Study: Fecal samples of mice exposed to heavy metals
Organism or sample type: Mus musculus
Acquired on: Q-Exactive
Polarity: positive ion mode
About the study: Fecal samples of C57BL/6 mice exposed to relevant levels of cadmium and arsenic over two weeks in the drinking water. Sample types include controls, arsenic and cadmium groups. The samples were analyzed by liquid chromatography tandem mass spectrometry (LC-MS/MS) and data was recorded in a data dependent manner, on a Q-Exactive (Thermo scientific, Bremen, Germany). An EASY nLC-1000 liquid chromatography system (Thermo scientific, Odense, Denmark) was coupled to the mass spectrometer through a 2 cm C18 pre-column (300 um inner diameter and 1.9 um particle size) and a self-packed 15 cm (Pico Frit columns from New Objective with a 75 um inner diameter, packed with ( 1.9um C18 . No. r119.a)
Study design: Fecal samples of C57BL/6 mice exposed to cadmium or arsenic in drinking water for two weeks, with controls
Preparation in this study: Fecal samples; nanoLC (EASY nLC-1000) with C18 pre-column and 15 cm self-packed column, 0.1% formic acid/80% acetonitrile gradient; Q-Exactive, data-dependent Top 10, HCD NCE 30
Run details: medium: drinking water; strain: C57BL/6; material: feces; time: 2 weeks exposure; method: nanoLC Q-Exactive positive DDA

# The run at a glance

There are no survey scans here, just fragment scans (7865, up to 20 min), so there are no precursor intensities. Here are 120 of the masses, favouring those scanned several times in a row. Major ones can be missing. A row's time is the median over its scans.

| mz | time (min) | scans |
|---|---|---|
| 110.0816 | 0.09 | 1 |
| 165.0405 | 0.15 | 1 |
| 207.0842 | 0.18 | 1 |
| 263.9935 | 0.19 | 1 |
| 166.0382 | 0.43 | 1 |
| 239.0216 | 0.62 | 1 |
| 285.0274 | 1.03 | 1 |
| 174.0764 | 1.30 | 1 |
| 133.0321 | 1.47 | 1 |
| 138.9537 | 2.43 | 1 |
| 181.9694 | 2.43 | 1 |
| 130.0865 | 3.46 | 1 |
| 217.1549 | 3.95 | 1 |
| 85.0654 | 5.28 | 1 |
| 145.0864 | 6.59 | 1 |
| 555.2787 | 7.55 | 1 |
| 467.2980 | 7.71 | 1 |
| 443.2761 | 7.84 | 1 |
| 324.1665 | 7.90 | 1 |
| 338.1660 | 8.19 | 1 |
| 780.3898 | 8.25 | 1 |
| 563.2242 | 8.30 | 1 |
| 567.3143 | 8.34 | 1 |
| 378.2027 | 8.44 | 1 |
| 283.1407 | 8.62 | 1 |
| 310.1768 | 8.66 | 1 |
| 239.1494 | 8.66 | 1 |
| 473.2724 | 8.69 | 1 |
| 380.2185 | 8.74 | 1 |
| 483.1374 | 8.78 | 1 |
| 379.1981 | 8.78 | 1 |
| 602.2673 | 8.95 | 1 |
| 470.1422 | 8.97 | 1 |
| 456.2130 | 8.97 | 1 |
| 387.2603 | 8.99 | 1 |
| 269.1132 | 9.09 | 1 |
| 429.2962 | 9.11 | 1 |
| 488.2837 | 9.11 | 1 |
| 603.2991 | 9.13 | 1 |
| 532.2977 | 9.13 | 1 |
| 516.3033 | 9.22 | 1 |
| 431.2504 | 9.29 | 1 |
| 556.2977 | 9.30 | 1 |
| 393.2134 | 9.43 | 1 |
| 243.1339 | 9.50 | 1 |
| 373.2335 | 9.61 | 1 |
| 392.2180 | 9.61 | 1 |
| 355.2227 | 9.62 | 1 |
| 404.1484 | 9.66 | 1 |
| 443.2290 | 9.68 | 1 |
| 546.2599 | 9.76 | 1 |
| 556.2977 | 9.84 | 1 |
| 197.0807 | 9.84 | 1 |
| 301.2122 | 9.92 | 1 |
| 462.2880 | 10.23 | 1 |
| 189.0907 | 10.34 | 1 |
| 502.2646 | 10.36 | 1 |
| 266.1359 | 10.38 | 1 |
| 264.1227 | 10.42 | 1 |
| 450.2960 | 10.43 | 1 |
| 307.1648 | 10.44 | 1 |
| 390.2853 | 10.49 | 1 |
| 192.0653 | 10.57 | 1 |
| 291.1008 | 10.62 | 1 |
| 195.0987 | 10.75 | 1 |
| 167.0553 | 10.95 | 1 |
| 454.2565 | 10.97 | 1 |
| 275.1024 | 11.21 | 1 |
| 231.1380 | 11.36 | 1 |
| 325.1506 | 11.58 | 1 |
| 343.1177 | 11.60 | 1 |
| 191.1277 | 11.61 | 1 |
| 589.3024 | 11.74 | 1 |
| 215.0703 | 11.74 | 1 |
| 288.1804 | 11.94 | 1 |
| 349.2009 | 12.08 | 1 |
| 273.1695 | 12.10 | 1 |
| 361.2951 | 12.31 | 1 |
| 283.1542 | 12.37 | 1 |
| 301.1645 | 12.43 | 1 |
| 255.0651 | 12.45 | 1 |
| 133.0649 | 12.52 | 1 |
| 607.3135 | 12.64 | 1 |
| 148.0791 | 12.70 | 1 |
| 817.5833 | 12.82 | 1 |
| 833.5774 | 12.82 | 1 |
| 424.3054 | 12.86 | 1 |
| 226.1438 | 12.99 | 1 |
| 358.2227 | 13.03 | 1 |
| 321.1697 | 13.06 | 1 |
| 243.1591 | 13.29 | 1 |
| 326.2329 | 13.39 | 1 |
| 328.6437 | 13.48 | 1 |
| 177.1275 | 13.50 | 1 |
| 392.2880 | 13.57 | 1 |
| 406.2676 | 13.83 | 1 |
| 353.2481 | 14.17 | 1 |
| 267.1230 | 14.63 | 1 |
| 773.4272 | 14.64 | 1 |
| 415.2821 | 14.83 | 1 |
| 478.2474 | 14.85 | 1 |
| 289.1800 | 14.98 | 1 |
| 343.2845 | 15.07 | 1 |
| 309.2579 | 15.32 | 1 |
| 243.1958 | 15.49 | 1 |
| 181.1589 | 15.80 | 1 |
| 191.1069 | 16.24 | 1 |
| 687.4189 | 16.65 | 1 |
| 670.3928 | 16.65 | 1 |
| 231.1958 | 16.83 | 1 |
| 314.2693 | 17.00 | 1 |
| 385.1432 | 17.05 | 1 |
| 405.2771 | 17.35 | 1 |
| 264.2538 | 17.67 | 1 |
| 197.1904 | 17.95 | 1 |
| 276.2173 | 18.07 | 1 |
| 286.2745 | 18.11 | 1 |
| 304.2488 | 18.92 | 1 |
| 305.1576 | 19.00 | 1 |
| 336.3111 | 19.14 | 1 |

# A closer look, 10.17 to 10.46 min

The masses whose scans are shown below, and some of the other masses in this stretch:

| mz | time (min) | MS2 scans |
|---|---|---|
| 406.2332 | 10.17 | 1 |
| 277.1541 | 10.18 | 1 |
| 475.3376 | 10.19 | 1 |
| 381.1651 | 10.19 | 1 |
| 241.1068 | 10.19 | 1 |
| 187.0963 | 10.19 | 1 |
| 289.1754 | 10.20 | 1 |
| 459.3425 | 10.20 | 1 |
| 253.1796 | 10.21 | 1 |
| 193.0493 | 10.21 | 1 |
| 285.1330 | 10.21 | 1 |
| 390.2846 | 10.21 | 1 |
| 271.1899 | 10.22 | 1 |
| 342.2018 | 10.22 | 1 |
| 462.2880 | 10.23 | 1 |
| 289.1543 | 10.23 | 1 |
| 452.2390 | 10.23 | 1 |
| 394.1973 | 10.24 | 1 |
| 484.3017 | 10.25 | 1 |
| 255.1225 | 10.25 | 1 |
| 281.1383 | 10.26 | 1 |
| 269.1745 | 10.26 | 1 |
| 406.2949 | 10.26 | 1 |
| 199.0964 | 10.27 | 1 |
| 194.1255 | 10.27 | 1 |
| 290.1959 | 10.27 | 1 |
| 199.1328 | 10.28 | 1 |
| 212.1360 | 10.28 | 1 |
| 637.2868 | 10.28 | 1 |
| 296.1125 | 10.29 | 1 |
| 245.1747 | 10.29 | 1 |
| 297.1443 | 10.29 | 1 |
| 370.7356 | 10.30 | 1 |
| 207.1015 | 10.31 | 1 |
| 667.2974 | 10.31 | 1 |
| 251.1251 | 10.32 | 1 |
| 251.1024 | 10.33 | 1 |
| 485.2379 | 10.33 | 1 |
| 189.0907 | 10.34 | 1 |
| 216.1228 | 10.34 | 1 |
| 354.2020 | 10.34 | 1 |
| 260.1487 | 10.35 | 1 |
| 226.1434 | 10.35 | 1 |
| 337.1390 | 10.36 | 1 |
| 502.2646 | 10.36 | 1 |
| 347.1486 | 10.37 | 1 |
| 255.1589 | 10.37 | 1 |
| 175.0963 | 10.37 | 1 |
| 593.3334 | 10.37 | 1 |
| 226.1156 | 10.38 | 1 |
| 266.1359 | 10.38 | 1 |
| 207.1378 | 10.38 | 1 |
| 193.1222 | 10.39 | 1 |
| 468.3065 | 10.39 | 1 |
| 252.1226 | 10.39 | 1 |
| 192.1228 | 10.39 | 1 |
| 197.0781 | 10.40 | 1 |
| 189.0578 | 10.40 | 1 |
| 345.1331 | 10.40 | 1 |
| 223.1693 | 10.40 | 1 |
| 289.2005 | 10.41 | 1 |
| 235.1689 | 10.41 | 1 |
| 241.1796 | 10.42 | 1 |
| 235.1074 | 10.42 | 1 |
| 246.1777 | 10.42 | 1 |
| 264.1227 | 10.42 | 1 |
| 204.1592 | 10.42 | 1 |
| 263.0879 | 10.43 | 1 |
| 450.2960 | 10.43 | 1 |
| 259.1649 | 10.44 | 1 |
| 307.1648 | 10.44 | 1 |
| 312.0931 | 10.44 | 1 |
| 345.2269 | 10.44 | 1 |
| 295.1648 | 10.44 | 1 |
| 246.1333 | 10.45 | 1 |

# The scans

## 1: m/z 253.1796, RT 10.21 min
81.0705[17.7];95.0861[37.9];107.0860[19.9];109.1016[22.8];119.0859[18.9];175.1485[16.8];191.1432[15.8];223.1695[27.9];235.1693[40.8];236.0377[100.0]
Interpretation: Likely formula C15H24O3 ([M+H]+, ion C15H25O3+). (p = 0.83).
Peak assignments:
- 81.0705 C6H9+
- 95.0861 C7H11+
- 107.0860 C8H11+
- 109.1016 C8H13+
- 119.0859 C9H11+
- 175.1485 C13H19+ loss of C2H6O3
- 191.1432 C13H19O+ loss of C2H6O2
- 223.1695 C14H23O2+ loss of CH2O
- 235.1693 C15H23O2+ loss of H2O

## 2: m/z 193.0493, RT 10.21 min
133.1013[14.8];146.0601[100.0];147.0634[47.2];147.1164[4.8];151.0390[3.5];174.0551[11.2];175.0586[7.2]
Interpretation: Best ion formula, uncertain: C10H9O4+. This ion alone may not settle the call. Much of the strong signal is not assigned to this ion.

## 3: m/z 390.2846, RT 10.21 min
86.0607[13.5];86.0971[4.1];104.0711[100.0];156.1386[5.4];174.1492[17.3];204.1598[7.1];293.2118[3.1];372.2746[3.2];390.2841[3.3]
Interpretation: Best ion formula, uncertain: C20H40NO6+. This scan alone may not settle the call. (p = 0.83).
Peak assignments:
- 86.0607 C4H8NO+
- 86.0971 C5H12N+
- 104.0711 C4H10NO2+
- 156.1386 C9H18NO+
- 174.1492 C9H20NO2+
- 204.1598 C10H22NO3+
- 390.2841 C20H40NO6+ precursor

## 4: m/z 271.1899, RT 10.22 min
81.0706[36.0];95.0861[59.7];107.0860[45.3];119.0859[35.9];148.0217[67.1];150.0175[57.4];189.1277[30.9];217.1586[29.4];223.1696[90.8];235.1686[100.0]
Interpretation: Likely formula C15H26O4 ([M+H]+, ion C15H27O4+). (p = 0.93).
Peak assignments:
- 81.0706 C6H9+
- 95.0861 C7H11+
- 107.0860 C8H11+
- 119.0859 C9H11+
- 189.1277 C13H17O+
- 217.1586 C15H21O+ loss of 3 H2O
- 223.1696 C14H23O2+ loss of CH4O2

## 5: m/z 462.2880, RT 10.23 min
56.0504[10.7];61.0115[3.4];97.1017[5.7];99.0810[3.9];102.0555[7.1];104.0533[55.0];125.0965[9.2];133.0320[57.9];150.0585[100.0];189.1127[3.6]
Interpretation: Best ion formula, uncertain: C23H44NO6S+. (p = 0.72).
Peak assignments:
- 56.0504 C3H6N+
- 97.1017 C7H13+
- 102.0555 C4H8NO2+
- 104.0533 C4H10NS+
- 125.0965 C8H13O+
- 133.0320 C5H9O2S+
- 150.0585 C5H12NO2S+

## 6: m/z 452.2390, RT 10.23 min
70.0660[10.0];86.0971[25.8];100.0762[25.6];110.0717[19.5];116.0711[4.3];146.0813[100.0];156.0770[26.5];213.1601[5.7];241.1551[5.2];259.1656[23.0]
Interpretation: Likely formula C22H33N3O7 ([M+H]+, ion C22H34N3O7+). (p = 0.86). Class: Carboxylic acids and derivatives.
Peak assignments:
- 70.0660 C4H8N+
- 86.0971 C5H12N+
- 100.0762 C5H10NO+
- 110.0717 C5H8N3+
- 116.0711 C5H10NO2+
- 146.0813 C6H12NO3+
- 156.0770 C6H10N3O2+
- 213.1601 C11H21N2O2+
- 241.1551 C12H21N2O3+
- 259.1656 C12H23N2O4+

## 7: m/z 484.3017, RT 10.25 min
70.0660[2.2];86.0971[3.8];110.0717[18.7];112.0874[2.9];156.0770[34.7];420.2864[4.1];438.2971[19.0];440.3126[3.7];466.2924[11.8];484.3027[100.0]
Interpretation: Best ion formula, uncertain: C24H42N3O7+. This ion alone may not settle the call. (p = 0.57).
Peak assignments:
- 70.0660 C4H8N+
- 86.0971 C5H12N+
- 110.0717 C5H8N3+
- 112.0874 C5H10N3+
- 156.0770 C6H10N3O2+
- 420.2864 C23H38N3O4+ loss of CH2O2 + H2O
- 438.2971 C23H40N3O5+ loss of CH2O2
- 440.3126 C23H42N3O5+ loss of CO2
- 466.2924 C24H40N3O6+ loss of H2O
- 484.3027 C24H42N3O7+ precursor

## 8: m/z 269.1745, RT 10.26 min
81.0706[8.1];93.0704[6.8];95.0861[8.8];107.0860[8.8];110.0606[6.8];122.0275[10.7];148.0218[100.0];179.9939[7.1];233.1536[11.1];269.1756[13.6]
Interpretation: Best ion formula, uncertain: C15H25O4+. Much of the strong signal is not assigned to this ion.

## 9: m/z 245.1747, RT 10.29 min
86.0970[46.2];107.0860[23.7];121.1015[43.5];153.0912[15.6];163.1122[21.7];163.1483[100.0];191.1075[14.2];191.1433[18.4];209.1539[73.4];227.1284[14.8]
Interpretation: Losses from the precursor: 2 H2O to 209.1539, 3 H2O to 191.1433. Low-mass fragments fit 86.0970 C5H12N+. Often a marker: 86.0970 (leucine or isoleucine immonium); isomers are possible. No confident formula. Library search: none.

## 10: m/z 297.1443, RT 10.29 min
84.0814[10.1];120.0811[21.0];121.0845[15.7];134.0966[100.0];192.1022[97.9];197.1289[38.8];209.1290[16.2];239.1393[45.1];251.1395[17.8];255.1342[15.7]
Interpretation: Likely formula C14H20N2O5 ([M+H]+, ion C14H21N2O5+). (p = 0.97). Class: Carboxylic acids and derivatives.
Peak assignments:
- 84.0814 C5H10N+
- 120.0811 C8H10N+
- 134.0966 C9H12N+
- 192.1022 C11H14NO2+
- 197.1289 C10H17N2O2+
- 209.1290 C11H17N2O2+ loss of C3H4O3
- 239.1393 C12H19N2O3+ loss of C2H2O2
- 251.1395 C13H19N2O3+ loss of CH2O2
- 255.1342 C12H19N2O4+ loss of C2H2O
Chance of each structure for C14H20N2O5 [M+H]+:
- CC(=O)NC(CCCCn1cccc1C(=O)CO)C(=O)O (in silico) 0.11
- CC(=O)NC(CCCCn1c(C=O)ccc1CO)C(=O)O (in silico) 0.03
- something else 0.86

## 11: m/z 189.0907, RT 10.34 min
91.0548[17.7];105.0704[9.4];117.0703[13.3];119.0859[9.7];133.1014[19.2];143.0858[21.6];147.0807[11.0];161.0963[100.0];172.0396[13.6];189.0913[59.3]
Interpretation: The ion is C12H13O2+. (p = 1.00).
Peak assignments:
- 91.0548 C7H7+ loss of C5H6O2
- 105.0704 C8H9+ loss of C4H4O2
- 117.0703 C9H9+ loss of C3H4O2
- 119.0859 C9H11+ loss of C3H2O2
- 133.1014 C10H13+ loss of C2O2
- 143.0858 C11H11+ loss of CH2O2
- 147.0807 C10H11O+ loss of C2H2O
- 161.0963 C11H13O+ loss of CO
- 189.0913 C12H13O2+ precursor

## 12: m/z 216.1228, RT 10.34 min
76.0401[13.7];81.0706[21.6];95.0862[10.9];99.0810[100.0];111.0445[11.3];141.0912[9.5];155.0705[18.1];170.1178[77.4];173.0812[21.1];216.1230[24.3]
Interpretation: Likely formula C10H17NO4 ([M+H]+, ion C10H18NO4+). (p = 0.92). Class: Carboxylic acids and derivatives.
Peak assignments:
- 76.0401 C2H6NO2+
- 81.0706 C6H9+
- 95.0862 C7H11+
- 99.0810 C6H11O+
- 111.0445 C6H7O2+
- 141.0912 C8H13O2+ loss of C2H5NO2
- 155.0705 C8H11O3+ loss of C2H7NO
- 170.1178 C9H16NO2+ loss of CH2O2
- 173.0812 C8H13O4+ loss of C2H5N
- 216.1230 C10H18NO4+ precursor
Chance of each structure for C10H17NO4 [M+H]+:
- CCCCCC(=O)CC(=O)NCC(=O)O (in silico) 0.19
- something else 0.81

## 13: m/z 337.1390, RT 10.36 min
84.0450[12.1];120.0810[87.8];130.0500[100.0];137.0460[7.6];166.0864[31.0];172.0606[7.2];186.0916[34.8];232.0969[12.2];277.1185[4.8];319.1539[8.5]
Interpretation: Likely formula C16H20N2O6 ([M+H]+, ion C16H21N2O6+). (p = 0.98). Class: Carboxylic acids and derivatives.
Peak assignments:
- 84.0450 C4H6NO+
- 120.0810 C8H10N+
- 130.0500 C5H8NO3+
- 137.0460 C4H9O5+
- 166.0864 C9H12NO2+
- 172.0606 C7H10NO4+
- 186.0916 C12H12NO+
- 232.0969 C13H14NO3+
- 277.1185 C14H17N2O4+ loss of C2H4O2
Chance of each structure for C16H20N2O6 [M+H]+:
- CC(=O)NC(CCC(=O)NC(Cc1ccccc1)C(=O)O)C(=O)O (in silico) 0.19
- something else 0.81

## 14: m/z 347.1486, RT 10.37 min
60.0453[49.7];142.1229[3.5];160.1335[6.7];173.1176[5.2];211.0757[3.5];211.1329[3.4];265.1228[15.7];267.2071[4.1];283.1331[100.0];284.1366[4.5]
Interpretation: Losses from the precursor: CH2O2 + H2O to 283.1331. Low-mass fragments fit 60.0453 C2H6NO+. No confident formula. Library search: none.

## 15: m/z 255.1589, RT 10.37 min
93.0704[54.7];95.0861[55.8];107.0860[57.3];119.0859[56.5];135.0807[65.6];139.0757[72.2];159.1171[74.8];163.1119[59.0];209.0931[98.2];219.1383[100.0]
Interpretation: The ion is C14H23O4+. (p = 0.98).
Peak assignments:
- 93.0704 C7H9+
- 95.0861 C7H11+
- 107.0860 C8H11+
- 119.0859 C9H11+
- 135.0807 C9H11O+
- 139.0757 C8H11O2+
- 159.1171 C12H15+
- 163.1119 C11H15O+ loss of C3H8O3
- 219.1383 C14H19O2+ loss of 2 H2O

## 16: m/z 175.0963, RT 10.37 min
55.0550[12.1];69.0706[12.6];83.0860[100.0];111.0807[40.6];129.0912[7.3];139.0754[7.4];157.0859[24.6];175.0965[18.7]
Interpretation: C8H14O4, seen as [M+H]+. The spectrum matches Suberic acid, O=C(O)CCCCCCC(=O)O (MSI level 2). Class: Lipids and lipid-like molecules / Fatty Acyls.
Peak assignments:
- 55.0550 C4H7+
- 69.0706 C5H9+
- 83.0860 C6H11+ loss of C2H4O4
- 111.0807 C7H11O+ loss of CH2O2 + H2O
- 129.0912 C7H13O2+ loss of CH2O2
- 139.0754 C8H11O2+ loss of 2 H2O
- 157.0859 C8H13O3+ loss of H2O
- 175.0965 C8H15O4+ precursor

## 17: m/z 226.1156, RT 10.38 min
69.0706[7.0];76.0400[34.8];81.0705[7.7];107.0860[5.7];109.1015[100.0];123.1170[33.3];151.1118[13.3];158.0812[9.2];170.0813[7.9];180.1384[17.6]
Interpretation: Best ion formula, uncertain: C12H17O4+. What was isolated is the M+1 isotope of that ion. (p = 0.74)

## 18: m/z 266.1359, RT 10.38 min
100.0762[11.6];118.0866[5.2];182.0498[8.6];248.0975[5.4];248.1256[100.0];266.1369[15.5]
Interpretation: Losses from the precursor: H2O to 248.1256. Low-mass fragments fit 118.0866 C5H12NO2+, 100.0762 C5H10NO+. Formula candidates: C12H21NNaO4+, score 0.34. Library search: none.

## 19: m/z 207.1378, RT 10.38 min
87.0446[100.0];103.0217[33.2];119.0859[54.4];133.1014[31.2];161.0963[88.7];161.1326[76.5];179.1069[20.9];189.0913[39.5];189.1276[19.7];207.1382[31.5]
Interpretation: The ion is C13H19O2+. (p = 0.99).
Peak assignments:
- 87.0446 C4H7O2+
- 119.0859 C9H11+ loss of C4H8O2
- 133.1014 C10H13+ loss of C3H6O2
- 161.0963 C11H13O+ loss of C2H6O
- 161.1326 C12H17+ loss of CH2O2
- 179.1069 C11H15O2+ loss of C2H4
- 189.1276 C13H17O+ loss of H2O
- 207.1382 C13H19O2+ precursor

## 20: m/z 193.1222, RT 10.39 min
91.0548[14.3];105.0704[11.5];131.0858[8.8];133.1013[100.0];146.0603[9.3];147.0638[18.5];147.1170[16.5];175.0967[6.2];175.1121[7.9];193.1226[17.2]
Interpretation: [M+H-H2O]+ of C12H18O3, probably Jasmonic acid, CCC=CCC1C(=O)CCC1CC(=O)O. (p = 0.74).
Peak assignments:
- 91.0548 C7H7+
- 105.0704 C8H9+ loss of C4H8O2
- 131.0858 C10H11+ loss of C2H6O2
- 133.1013 C10H13+ loss of C2H4O2
- 147.1170 C11H15+ loss of CH2O2
- 175.1121 C12H15O+ loss of H2O
- 193.1226 C12H17O2+ precursor
Chance of each structure for C12H18O3 [M+H-H2O]+:
- Jasmonic acid, CCC=CCC1C(=O)CCC1CC(=O)O 0.74
- something else 0.26

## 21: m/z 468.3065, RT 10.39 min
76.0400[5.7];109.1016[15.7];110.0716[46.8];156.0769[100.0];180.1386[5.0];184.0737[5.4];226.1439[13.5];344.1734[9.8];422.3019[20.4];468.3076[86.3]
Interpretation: Likely formula C24H41N3O6 ([M+H]+, ion C24H42N3O6+). (p = 0.89). Class: Carboxylic acids and derivatives.
Peak assignments:
- 76.0400 C2H6NO2+
- 109.1016 C8H13+
- 110.0716 C5H8N3+
- 156.0769 C6H10N3O2+
- 180.1386 C11H18NO+
- 226.1439 C12H20NO3+
- 422.3019 C23H40N3O4+ loss of CH2O2
- 468.3076 C24H42N3O6+ precursor

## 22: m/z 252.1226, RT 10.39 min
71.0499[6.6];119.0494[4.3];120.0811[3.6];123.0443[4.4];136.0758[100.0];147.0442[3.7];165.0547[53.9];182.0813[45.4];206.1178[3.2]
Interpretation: C13H17NO4, seen as [M+H]+. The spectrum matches Tyr-C4:0, CCCC(=O)NC(Cc1ccc(O)cc1)C(=O)O (MSI level 2).
Peak assignments:
- 71.0499 C4H7O+ from *C(=O)CCC
- 119.0494 C8H7O+
- 120.0811 C8H10N+ phenylalanine immonium
- 123.0443 C7H7O2+
- 136.0758 C8H10NO+ tyrosine immonium
- 147.0442 C9H7O2+
- 165.0547 C9H9O3+ from *C(Cc1ccc(O)cc1)C(=O)O
- 182.0813 C9H12NO3+ from *NC(Cc1ccc(O)cc1)C(=O)O
- 206.1178 C12H16NO2+ loss of CH2O2

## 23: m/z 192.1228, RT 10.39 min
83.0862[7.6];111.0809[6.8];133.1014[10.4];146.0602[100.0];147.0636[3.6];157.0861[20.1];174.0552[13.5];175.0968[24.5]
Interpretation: Elutes with scan 16, and together they fit one molecule, C8H14O4, as [M+H]+ there and [M+NH4]+ here. So this ion is probably C8H18NO4+.

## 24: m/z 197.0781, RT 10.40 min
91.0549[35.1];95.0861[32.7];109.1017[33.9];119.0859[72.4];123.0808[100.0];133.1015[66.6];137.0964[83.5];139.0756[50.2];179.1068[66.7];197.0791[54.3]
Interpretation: Comes out with scan 16, and the two masses fit one molecule, C8H14O4, as [M+H]+ there and [M+Na]+ here. The ion is then C8H14NaO4+.

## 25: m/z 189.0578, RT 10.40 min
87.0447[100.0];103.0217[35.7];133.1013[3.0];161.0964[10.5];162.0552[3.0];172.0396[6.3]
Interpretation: Low-mass fragments fit 87.0447 C4H7O2+. Formula candidates: C8H13O3S+, score 0.39. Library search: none.

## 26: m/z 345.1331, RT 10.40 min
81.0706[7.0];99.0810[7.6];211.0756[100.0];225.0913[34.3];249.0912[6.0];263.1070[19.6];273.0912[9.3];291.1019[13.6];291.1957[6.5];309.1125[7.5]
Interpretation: Likely formula C19H20O6 ([M+H]+, ion C19H21O6+). (p = 0.80).
Peak assignments:
- 81.0706 C6H9+
- 99.0810 C6H11O+
- 211.0756 C14H11O2+
- 225.0913 C15H13O2+
- 249.0912 C17H13O2+
- 263.1070 C18H15O2+
- 273.0912 C19H13O2+
- 291.1019 C19H15O3+ loss of 3 H2O
- 309.1125 C19H17O4+ loss of 2 H2O
Chance of each structure for C19H20O6 [M+H]+:
- carpinontriol B, O=C1CCc2ccc(O)c(c2)-c2cc(ccc2O)CC(O)C(O)C1O 0.09
- O=C1CC(O)Cc2ccc(O)c(c2)-c2cc(ccc2O)CC(O)C1O 0.05
- Carpinontriol A, O=C1CC(O)C(O)Cc2ccc(O)c(c2)-c2cc(ccc2O)CC1O 0.04
- something else 0.82

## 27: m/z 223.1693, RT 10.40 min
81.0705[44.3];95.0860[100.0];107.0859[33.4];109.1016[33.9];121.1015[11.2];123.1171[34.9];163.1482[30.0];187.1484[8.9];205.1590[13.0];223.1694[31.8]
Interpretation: The ion is C14H23O2+. (p = 1.00).
Peak assignments:
- 81.0705 C6H9+
- 95.0860 C7H11+
- 107.0859 C8H11+
- 109.1016 C8H13+
- 121.1015 C9H13+
- 123.1171 C9H15+
- 163.1482 C12H19+ loss of C2H4O2
- 187.1484 C14H19+ loss of 2 H2O
- 205.1590 C14H21O+ loss of H2O
- 223.1694 C14H23O2+ precursor

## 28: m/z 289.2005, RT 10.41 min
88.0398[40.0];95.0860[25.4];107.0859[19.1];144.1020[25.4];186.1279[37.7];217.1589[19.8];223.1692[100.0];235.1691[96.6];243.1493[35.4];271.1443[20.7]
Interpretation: Best ion formula, uncertain: C15H29O5+. This scan alone may not settle the call. (p = 0.72).
Peak assignments:
- 95.0860 C7H11+
- 107.0859 C8H11+
- 217.1589 C15H21O+
- 223.1692 C14H23O2+
- 235.1691 C15H23O2+ loss of 3 H2O

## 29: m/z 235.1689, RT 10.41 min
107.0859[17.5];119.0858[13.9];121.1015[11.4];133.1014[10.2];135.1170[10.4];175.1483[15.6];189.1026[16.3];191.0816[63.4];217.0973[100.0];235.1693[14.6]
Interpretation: The ion is C15H23O2+.

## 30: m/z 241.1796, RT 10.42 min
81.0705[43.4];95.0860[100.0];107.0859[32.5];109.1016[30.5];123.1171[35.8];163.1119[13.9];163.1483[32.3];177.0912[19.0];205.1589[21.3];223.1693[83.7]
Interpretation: The ion is C14H25O3+. (p = 0.99).
Peak assignments:
- 81.0705 C6H9+
- 95.0860 C7H11+
- 107.0859 C8H11+
- 109.1016 C8H13+
- 123.1171 C9H15+
- 163.1119 C11H15O+
- 163.1483 C12H19+ loss of C2H6O3
- 205.1589 C14H21O+ loss of 2 H2O
- 223.1693 C14H23O2+ loss of H2O

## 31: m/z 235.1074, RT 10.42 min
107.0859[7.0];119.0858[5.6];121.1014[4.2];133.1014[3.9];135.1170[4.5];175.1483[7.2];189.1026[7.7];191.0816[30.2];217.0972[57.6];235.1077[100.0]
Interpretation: The ion is C12H15N2O3+. (p = 1.00).
Peak assignments:
- 107.0859 C8H11+
- 119.0858 C9H11+
- 121.1014 C9H13+
- 133.1014 C10H13+
- 135.1170 C10H15+ loss of C2N2O3
- 189.1026 C11H13N2O+ loss of CH2O2
- 191.0816 C10H11N2O2+ loss of C2H4O
- 217.0972 C12H13N2O2+ loss of H2O
- 235.1077 C12H15N2O3+ precursor

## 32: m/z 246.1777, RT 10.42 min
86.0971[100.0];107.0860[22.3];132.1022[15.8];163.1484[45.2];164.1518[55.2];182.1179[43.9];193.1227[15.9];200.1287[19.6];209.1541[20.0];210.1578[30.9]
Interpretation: Losses from the precursor: 2 H2O to 210.1578. No confident formula. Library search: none.

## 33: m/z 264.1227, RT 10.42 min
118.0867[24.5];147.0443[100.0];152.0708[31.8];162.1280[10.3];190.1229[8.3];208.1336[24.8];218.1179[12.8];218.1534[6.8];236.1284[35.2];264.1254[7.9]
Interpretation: Likely formula C14H17NO4 ([M+H]+, ion C14H18NO4+). (p = 0.76).
Peak assignments:
- 118.0867 C5H12NO2+
- 147.0443 C9H7O2+
- 152.0708 C8H10NO2+
- 162.1280 C11H16N+
- 190.1229 C12H16NO+ loss of C2H2O3
- 208.1336 C12H18NO2+ loss of C2O2
- 218.1179 C13H16NO2+ loss of CH2O2
- 236.1284 C13H18NO3+ loss of CO
- 264.1254 C14H18NO4+ precursor

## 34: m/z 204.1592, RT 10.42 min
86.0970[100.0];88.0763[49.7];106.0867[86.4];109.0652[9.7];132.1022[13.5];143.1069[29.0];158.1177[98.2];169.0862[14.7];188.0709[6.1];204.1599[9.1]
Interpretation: The ion is C10H22NO3+. (p = 1.00). Class: Fatty Acyls.
Peak assignments:
- 86.0970 C5H12N+
- 88.0763 C4H10NO+
- 106.0867 C4H12NO2+ loss of C6H10O
- 109.0652 C7H9O+
- 132.1022 C6H14NO2+ loss of C4H8O
- 143.1069 C8H15O2+ loss of C2H7NO
- 158.1177 C8H16NO2+ loss of C2H6O
- 204.1599 C10H22NO3+ precursor

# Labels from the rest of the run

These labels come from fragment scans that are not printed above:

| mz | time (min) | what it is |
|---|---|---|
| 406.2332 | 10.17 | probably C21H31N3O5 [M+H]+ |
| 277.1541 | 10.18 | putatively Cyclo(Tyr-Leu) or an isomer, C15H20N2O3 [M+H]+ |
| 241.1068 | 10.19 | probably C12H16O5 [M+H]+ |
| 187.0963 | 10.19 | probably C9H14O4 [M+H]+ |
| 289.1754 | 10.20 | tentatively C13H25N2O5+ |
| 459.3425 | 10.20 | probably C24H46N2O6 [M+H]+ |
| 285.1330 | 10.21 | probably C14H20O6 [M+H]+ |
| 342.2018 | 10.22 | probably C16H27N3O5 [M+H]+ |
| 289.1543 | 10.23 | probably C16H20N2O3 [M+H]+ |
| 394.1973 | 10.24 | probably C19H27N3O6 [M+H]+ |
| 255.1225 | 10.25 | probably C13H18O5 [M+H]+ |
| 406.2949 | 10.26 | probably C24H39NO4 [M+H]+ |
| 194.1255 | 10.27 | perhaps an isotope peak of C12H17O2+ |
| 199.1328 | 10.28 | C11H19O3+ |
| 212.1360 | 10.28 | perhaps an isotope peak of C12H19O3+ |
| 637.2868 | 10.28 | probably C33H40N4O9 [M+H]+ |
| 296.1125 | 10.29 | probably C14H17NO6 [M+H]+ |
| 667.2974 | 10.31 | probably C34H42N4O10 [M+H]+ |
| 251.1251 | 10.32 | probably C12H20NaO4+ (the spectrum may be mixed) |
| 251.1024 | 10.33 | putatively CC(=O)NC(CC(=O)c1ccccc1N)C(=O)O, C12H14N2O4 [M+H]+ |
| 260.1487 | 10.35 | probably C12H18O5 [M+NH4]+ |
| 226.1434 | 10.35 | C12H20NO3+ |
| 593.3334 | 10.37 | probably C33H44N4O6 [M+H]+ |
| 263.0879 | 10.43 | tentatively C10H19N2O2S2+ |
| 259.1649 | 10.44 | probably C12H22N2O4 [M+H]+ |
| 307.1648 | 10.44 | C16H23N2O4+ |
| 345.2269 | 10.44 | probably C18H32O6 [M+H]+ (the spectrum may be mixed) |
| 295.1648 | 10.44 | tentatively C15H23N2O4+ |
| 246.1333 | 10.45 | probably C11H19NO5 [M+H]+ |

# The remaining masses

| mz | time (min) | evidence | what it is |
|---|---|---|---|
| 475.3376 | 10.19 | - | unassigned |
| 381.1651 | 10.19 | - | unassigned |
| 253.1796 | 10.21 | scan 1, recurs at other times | probably C15H24O3 [M+H]+ (perhaps background, or a peak's tail) |
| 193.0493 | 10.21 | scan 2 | tentatively C10H9O4+ (the spectrum may be mixed) |
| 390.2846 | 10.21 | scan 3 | tentatively C20H40NO6+ |
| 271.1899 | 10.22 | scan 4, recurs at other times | probably C15H26O4 [M+H]+ (perhaps background, or a peak's tail) |
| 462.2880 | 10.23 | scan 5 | tentatively C23H44NO6S+ |
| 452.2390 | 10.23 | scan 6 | probably C22H33N3O7 [M+H]+ |
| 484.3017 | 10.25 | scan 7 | tentatively C24H42N3O7+ |
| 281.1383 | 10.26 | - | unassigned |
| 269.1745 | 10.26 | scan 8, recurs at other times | tentatively C15H25O4+ (the spectrum may be mixed) (perhaps background, or a peak's tail) |
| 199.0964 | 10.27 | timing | probably [M+H-NH3]+ of the molecule that gives 216.1228 (C10H17NO4) |
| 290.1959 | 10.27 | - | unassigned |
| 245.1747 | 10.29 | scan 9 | unassigned |
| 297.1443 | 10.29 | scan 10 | probably C14H20N2O5 [M+H]+ |
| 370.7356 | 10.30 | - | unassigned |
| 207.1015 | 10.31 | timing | probably [M+H-2H2O]+ of the molecule that gives 260.1487 (C12H18O5) |
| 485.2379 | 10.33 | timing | probably [2M+H]+ of the molecule that gives 260.1487 (C12H18O5) |
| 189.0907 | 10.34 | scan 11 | C12H13O2+ |
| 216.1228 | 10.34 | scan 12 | probably C10H17NO4 [M+H]+ |
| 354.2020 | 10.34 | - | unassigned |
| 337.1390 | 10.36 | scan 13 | probably C16H20N2O6 [M+H]+ |
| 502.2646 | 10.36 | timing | probably [2M+NH4]+ of the molecule that gives 260.1487 (C12H18O5) |
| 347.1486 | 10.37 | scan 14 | unassigned |
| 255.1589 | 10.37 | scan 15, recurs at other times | C14H23O4+ (perhaps background, or a peak's tail) |
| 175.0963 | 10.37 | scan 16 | putatively Suberic acid, C8H14O4 [M+H]+ |
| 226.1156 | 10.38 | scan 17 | perhaps an isotope peak of C12H17O4+ |
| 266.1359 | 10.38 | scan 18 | unassigned |
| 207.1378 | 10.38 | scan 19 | C13H19O2+ |
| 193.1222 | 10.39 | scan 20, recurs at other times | likely Jasmonic acid, C12H18O3 [M+H-H2O]+ (perhaps background, or a peak's tail) |
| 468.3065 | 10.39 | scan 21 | probably C24H41N3O6 [M+H]+ |
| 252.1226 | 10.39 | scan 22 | putatively Tyr-C4:0, C13H17NO4 [M+H]+ |
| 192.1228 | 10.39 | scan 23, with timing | probably [M+NH4]+ of the molecule that gives 175.0963 (putatively Suberic acid) |
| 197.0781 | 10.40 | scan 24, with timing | probably [M+Na]+ of the molecule that gives 175.0963 (putatively Suberic acid) |
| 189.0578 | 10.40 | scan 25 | unassigned |
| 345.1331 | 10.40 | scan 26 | probably C19H20O6 [M+H]+ |
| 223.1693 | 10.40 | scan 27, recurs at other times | C14H23O2+ (perhaps background, or a peak's tail) |
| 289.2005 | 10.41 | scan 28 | tentatively C15H29O5+ |
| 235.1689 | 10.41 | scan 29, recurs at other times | probably C15H23O2+ (perhaps background, or a peak's tail) |
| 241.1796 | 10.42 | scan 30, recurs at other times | C14H25O3+ (perhaps background, or a peak's tail) |
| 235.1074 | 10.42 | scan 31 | C12H15N2O3+ |
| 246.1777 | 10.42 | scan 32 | unassigned |
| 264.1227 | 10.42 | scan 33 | probably C14H17NO4 [M+H]+ |
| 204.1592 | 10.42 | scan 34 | C10H22NO3+ |
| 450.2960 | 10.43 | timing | probably [M+H-H2O]+ of the molecule that gives 468.3065 (C24H41N3O6) |
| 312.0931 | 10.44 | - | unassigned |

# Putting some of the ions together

- At 10.34 min, 2 masses probably come from one molecule, C10H17NO4: 216.1228 [M+H]+ and 199.0964 [M+H-NH3]+.
- At 10.35 min, 4 masses probably come from one molecule, C12H18O5: 260.1487 [M+NH4]+, 207.1015 [M+H-2H2O]+, 485.2379 [2M+H]+ and 502.2646 [2M+NH4]+.
- At 10.37 min, 3 masses probably come from one molecule, putatively Suberic acid (C8H14O4): 175.0963 [M+H]+, 197.0781 [M+Na]+ and 192.1228 [M+NH4]+.
- At 10.39 min, 2 masses probably come from one molecule, C24H41N3O6: 468.3065 [M+H]+ and 450.2960 [M+H-H2O]+.